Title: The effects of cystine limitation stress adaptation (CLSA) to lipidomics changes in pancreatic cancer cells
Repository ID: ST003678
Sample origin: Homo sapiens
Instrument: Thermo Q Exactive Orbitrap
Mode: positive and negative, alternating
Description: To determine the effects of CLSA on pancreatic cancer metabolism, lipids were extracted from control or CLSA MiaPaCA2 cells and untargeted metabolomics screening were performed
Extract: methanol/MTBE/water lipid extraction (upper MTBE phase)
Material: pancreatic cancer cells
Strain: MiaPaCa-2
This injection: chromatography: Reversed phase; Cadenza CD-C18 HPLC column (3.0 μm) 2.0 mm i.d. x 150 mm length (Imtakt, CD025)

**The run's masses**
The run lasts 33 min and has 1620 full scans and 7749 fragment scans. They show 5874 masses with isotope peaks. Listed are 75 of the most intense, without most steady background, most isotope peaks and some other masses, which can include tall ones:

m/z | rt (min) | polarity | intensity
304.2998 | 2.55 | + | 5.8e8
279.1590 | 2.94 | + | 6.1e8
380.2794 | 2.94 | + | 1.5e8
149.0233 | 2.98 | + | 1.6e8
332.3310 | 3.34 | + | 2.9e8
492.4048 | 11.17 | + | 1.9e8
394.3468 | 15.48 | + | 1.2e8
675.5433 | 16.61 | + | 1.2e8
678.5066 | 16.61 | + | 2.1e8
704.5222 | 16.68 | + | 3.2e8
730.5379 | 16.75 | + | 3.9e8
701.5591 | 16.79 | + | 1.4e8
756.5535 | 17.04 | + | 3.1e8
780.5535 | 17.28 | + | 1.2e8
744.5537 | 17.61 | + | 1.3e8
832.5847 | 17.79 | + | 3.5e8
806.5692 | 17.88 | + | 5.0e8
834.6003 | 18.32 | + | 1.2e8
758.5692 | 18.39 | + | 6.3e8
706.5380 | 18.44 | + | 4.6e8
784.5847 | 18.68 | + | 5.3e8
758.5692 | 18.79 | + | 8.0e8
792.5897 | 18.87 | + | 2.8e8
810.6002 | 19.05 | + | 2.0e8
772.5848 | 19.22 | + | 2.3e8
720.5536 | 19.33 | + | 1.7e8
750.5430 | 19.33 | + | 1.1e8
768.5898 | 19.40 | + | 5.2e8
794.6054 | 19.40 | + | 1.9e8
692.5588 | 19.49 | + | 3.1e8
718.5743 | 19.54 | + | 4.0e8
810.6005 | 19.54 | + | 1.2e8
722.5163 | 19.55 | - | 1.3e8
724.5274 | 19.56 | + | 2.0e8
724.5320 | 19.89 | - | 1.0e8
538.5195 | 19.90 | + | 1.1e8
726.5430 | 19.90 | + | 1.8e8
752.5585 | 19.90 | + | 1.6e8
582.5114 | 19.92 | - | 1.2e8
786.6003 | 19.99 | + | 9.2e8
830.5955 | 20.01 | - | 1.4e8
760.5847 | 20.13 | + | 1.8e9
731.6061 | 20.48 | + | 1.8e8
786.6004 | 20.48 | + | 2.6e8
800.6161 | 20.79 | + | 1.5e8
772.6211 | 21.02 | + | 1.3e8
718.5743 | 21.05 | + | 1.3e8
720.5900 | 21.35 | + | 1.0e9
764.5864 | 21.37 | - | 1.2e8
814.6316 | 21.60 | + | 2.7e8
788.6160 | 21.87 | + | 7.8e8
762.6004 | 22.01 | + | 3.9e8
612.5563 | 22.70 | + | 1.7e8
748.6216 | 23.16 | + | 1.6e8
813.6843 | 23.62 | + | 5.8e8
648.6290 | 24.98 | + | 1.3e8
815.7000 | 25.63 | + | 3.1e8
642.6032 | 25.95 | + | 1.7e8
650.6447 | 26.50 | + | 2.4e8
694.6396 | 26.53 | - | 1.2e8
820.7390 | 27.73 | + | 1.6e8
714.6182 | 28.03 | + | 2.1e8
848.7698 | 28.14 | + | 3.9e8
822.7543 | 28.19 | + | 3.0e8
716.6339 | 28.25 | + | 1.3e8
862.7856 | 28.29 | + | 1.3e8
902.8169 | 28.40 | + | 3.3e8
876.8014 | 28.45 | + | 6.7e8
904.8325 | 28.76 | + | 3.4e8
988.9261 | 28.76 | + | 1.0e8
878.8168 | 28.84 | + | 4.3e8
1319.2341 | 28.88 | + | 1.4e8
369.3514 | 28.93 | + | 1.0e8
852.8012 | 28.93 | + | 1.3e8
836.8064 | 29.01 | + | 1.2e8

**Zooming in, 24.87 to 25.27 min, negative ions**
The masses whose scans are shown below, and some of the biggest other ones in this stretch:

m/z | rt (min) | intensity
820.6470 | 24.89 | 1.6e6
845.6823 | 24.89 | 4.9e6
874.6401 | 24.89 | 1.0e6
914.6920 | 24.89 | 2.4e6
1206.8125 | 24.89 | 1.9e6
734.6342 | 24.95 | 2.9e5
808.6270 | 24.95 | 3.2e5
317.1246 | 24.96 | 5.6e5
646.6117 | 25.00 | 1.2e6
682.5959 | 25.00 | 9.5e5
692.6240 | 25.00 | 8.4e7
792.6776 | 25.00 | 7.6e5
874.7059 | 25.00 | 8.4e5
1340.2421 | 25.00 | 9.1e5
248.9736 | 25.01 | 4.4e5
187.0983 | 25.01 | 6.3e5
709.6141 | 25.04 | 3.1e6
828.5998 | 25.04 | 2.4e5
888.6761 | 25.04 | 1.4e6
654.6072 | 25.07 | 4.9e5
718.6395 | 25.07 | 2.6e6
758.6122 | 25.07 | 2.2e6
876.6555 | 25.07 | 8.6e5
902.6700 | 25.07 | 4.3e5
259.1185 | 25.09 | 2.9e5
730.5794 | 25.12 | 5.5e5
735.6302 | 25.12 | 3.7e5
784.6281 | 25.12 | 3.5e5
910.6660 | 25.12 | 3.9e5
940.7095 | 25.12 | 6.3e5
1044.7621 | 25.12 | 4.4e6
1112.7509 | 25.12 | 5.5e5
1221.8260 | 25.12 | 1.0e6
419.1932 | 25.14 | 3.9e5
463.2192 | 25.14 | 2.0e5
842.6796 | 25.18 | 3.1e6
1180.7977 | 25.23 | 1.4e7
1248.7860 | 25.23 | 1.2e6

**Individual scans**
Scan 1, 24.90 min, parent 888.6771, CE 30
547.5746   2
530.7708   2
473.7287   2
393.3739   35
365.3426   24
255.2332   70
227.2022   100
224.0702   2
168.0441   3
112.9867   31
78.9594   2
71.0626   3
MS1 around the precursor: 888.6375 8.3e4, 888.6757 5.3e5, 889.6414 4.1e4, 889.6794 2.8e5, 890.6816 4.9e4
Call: Tentative composition C49H94NO12-. This ion alone may not settle the call. Confidence 0.66.
Peaks: 227.2022 C14H27O2-; 255.2332 C16H31O2-; 365.3426 C24H45O2-; 393.3739 C26H49O2-

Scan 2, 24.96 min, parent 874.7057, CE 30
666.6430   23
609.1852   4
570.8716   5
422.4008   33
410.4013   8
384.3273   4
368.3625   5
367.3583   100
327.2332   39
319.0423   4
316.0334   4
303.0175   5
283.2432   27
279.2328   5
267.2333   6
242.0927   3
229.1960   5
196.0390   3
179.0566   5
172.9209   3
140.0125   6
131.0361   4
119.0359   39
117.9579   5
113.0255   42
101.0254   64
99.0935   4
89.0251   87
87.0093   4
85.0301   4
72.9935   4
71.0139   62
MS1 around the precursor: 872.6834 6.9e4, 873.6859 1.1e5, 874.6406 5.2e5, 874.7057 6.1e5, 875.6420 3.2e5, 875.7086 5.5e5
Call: Small ions: 89.0251 C3H5O3-, 71.0139 C3H3O2-. Commonly read as 89.0251 (lactate), though other structures fit. Formula: undetermined. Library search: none.

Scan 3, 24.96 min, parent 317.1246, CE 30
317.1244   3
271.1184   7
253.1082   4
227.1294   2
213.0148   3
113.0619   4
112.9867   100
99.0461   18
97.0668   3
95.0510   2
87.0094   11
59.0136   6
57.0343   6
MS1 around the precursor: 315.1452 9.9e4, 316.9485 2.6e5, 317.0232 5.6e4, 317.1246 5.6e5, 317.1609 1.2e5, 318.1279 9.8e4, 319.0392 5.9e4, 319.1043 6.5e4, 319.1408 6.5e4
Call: Tentative composition C14H21O8-. This ion alone may not settle the call.

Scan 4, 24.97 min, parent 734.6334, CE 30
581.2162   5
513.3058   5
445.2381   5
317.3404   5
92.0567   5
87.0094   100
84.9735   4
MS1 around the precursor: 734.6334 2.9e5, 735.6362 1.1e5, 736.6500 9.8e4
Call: Small ions: 87.0094 C3H3O3-. Formula candidates: C45H84NO6-, score 0.11. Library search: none.

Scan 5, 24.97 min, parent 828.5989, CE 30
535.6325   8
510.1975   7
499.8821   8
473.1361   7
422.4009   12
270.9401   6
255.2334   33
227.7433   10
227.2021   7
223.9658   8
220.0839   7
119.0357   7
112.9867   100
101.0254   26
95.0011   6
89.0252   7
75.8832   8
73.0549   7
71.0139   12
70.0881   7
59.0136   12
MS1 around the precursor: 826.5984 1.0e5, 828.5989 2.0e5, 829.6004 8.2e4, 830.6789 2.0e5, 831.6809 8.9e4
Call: Small ions: 89.0252 C3H5O3-, 71.0139 C3H3O2-, 59.0136 C2H3O2-. Formula: undetermined. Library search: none.

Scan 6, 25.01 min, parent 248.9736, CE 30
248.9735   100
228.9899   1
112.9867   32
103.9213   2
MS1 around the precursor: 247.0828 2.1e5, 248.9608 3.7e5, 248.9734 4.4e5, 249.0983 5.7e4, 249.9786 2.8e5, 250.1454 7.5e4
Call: Likely inorganic or metal-containing ion. Confidence 0.65.

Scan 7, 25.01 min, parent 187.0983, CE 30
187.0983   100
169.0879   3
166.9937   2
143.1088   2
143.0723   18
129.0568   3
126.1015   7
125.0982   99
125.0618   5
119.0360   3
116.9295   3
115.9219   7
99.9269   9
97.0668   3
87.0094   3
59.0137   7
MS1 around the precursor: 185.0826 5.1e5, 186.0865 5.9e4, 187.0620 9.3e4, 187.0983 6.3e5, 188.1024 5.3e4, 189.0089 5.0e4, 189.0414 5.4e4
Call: Tentative composition C9H15O4-. This spectrum alone may not be enough to confirm it. Confidence 0.69.
Peaks: 59.0137 C2H3O2-; 125.0618 C7H9O2- (loss of C2H6O2); 125.0982 C8H13O- (loss of CH2O3); 143.0723 C7H11O3- (loss of C2H4O); 187.0983 precursor

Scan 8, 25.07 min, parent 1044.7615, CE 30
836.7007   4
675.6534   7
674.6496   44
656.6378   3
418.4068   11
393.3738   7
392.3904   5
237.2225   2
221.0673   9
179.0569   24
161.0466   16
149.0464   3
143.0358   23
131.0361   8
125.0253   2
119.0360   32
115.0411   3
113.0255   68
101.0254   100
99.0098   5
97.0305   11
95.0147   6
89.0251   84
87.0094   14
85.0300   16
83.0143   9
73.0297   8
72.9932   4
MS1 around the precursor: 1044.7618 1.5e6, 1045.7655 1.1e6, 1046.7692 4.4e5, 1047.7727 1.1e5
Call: Small ions: 89.0251 C3H5O3-, 87.0094 C3H3O3-, 85.0300 C4H5O2-, 83.0143 C4H3O2-, 73.0297 C3H5O2-. Commonly read as 89.0251 (lactate), though other structures fit. Formula: undetermined. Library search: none.

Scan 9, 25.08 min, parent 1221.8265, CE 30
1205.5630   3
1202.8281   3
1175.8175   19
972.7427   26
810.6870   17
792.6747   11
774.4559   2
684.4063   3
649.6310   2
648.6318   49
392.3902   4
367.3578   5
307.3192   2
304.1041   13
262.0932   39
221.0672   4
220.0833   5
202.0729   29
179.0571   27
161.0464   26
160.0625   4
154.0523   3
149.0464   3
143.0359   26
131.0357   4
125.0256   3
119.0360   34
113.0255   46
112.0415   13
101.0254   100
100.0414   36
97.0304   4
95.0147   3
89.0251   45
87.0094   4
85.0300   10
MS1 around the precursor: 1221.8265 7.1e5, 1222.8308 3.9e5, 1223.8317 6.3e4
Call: C63H117N2O20-; most likely C62H116N2O18 as [M+HCOO]-. No structure assigned. Confidence 0.94. Likely class: Sphingolipids.
Ranked candidates for C62H116N2O18 [M+HCOO]-: 16% GA2 d18:1/24:0, CCCCCCCCCCCCCC=CC(O)C(COC1OC(CO)C(OC2OC(CO)C(OC3OC(CO)C(O)C(O)C3NC(C)=O)C(O)C2O)C(O)C1O)NC(=O)CCCCCCCCCCCCCCCCCCCCCCC; 5% GA2 d20:1/22:0, CCCCCCCCCCCCCCCC=CC(O)C(COC1OC(CO)C(OC2OC(CO)C(OC3OC(CO)C(O)C(O)C3NC(C)=O)C(O)C2O)C(O)C1O)NC(=O)CCCCCCCCCCCCCCCCCCCCC; 79% something else
Peaks: 85.0300 C4H5O2-; 87.0094 C3H3O3-; 89.0251 C3H5O3-; 97.0304 C5H5O2-; 100.0414 C4H6NO2-; 101.0254 C4H5O3-; 119.0360 C4H7O4-; 131.0357 C5H7O4-; 143.0359 C6H7O4-; 160.0625 C6H10NO4-; 161.0464 C6H9O5-; 179.0571 C6H11O6-; 202.0729 C8H12NO5-; 220.0833 C8H14NO6-; 221.0672 C8H13O7-; 262.0932 C10H16NO7-; 304.1041 C12H18NO8-; 367.3578 C24H47O2-; 392.3902 C26H50NO-; 792.6747 C48H90NO7-; 1175.8175 C62H115N2O18- (loss of CH2O2)

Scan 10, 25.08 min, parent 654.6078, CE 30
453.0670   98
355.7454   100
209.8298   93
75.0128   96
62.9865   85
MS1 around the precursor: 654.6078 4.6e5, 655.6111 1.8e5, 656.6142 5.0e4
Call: Tentative composition C40H80NO5-. A better scan would help confirm this. Much of the strong signal is not assigned to this ion.

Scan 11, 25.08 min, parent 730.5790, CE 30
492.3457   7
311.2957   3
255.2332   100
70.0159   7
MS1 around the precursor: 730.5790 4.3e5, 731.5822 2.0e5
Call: C41H81NO7P-; most likely C41H82NO7P as [M-H]-. No structure assigned. Confidence 0.90. Likely class: Glycerophospholipids.
Peaks: 255.2332 C16H31O2-; 492.3457 C25H51NO6P-

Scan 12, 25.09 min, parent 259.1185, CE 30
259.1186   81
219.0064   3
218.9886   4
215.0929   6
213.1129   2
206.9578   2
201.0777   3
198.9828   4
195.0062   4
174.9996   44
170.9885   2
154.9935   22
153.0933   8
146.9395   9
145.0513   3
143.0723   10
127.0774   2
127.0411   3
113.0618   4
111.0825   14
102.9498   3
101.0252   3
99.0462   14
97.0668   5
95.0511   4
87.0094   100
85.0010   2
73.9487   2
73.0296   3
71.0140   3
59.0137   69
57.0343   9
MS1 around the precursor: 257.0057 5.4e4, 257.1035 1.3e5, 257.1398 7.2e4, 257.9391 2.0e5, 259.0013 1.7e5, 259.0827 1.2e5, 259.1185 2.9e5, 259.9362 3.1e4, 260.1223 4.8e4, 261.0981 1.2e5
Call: Tentative composition C12H19O6-. Confidence 0.82. The spectrum may be mixed.
Peaks: 57.0343 C3H5O-; 59.0137 C2H3O2-; 87.0094 C3H3O3-; 97.0668 C6H9O-; 99.0462 C5H7O2-; 111.0825 C7H11O-; 143.0723 C7H11O3-; 215.0929 C10H15O5- (loss of C2H4O); 259.1186 precursor

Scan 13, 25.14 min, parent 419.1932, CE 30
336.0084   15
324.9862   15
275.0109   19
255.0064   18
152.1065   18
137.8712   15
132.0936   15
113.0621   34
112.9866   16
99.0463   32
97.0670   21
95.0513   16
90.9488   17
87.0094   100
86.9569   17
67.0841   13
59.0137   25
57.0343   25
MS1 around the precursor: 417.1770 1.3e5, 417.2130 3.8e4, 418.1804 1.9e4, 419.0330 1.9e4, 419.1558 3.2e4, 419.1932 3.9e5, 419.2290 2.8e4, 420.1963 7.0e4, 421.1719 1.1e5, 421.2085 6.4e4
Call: Tentative composition C19H31O10-.

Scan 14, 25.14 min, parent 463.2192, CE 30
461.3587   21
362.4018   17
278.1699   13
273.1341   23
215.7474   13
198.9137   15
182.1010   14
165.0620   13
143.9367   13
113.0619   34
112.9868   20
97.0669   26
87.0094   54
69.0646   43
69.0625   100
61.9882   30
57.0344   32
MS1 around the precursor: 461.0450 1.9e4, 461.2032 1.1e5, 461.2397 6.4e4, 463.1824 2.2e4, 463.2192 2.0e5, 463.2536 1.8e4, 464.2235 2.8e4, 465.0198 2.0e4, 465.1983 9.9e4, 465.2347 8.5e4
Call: Small ions: 87.0094 C3H3O3-, 57.0344 C3H5O-. Formula: undetermined. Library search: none.

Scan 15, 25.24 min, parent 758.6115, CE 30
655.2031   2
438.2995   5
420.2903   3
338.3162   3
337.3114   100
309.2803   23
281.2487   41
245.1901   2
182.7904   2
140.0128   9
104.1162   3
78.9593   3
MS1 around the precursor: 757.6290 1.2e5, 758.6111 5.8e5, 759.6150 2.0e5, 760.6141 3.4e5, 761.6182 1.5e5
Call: Likely the lipid PE O-38:1 (C43H86NO7P, [M-H]-). Confidence 0.75.
Peaks: 140.0128 C2H7NO4P-; 281.2487 C18H33O2-; 309.2803 C20H37O2-; 337.3114 C22H41O2-; 438.2995 C21H45NO6P-

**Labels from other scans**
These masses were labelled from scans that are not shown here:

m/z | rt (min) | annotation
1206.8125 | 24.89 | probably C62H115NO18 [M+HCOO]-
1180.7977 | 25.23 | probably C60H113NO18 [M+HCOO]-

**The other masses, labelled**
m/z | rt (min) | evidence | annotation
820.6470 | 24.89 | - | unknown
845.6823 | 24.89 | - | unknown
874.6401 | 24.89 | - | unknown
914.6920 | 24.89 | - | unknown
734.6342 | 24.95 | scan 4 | unknown
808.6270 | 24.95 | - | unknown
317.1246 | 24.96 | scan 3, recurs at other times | tentatively C14H21O8- (perhaps background, or a peak's tail)
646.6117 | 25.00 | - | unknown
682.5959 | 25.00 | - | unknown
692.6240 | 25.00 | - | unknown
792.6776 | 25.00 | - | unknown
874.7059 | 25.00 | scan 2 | unknown
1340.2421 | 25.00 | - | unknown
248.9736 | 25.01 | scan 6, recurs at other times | probably an inorganic or metal-containing ion (perhaps background, or a peak's tail)
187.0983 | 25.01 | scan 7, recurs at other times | tentatively C9H15O4- (perhaps background, or a peak's tail)
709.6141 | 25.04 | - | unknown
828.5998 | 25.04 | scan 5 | unknown
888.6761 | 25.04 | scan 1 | tentatively C49H94NO12-
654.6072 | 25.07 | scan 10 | tentatively C40H80NO5- (the spectrum may be mixed)
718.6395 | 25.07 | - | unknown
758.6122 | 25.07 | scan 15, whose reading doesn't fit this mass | unknown
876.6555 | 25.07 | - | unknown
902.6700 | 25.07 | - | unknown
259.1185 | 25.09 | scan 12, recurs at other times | tentatively C12H19O6- (the spectrum may be mixed) (perhaps background, or a peak's tail)
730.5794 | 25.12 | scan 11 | probably C41H82NO7P [M-H]-
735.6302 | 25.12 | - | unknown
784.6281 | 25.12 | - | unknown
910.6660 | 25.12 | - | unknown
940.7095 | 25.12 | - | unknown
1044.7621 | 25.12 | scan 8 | unknown
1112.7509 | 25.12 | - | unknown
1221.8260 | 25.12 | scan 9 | probably C62H116N2O18 [M+HCOO]-
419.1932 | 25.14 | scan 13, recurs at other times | tentatively C19H31O10- (perhaps background, or a peak's tail)
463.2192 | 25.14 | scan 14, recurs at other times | unknown (perhaps background, or a peak's tail)
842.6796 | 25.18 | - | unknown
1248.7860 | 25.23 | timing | probably [M+HCOO+HCOONa]- of the molecule that gives 1180.7977 (C60H113NO18)

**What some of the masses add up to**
- At 25.23 min, 2 masses probably come from one molecule, C60H113NO18: 1180.7977 [M+HCOO]- and 1248.7860 [M+HCOO+HCOONa]-.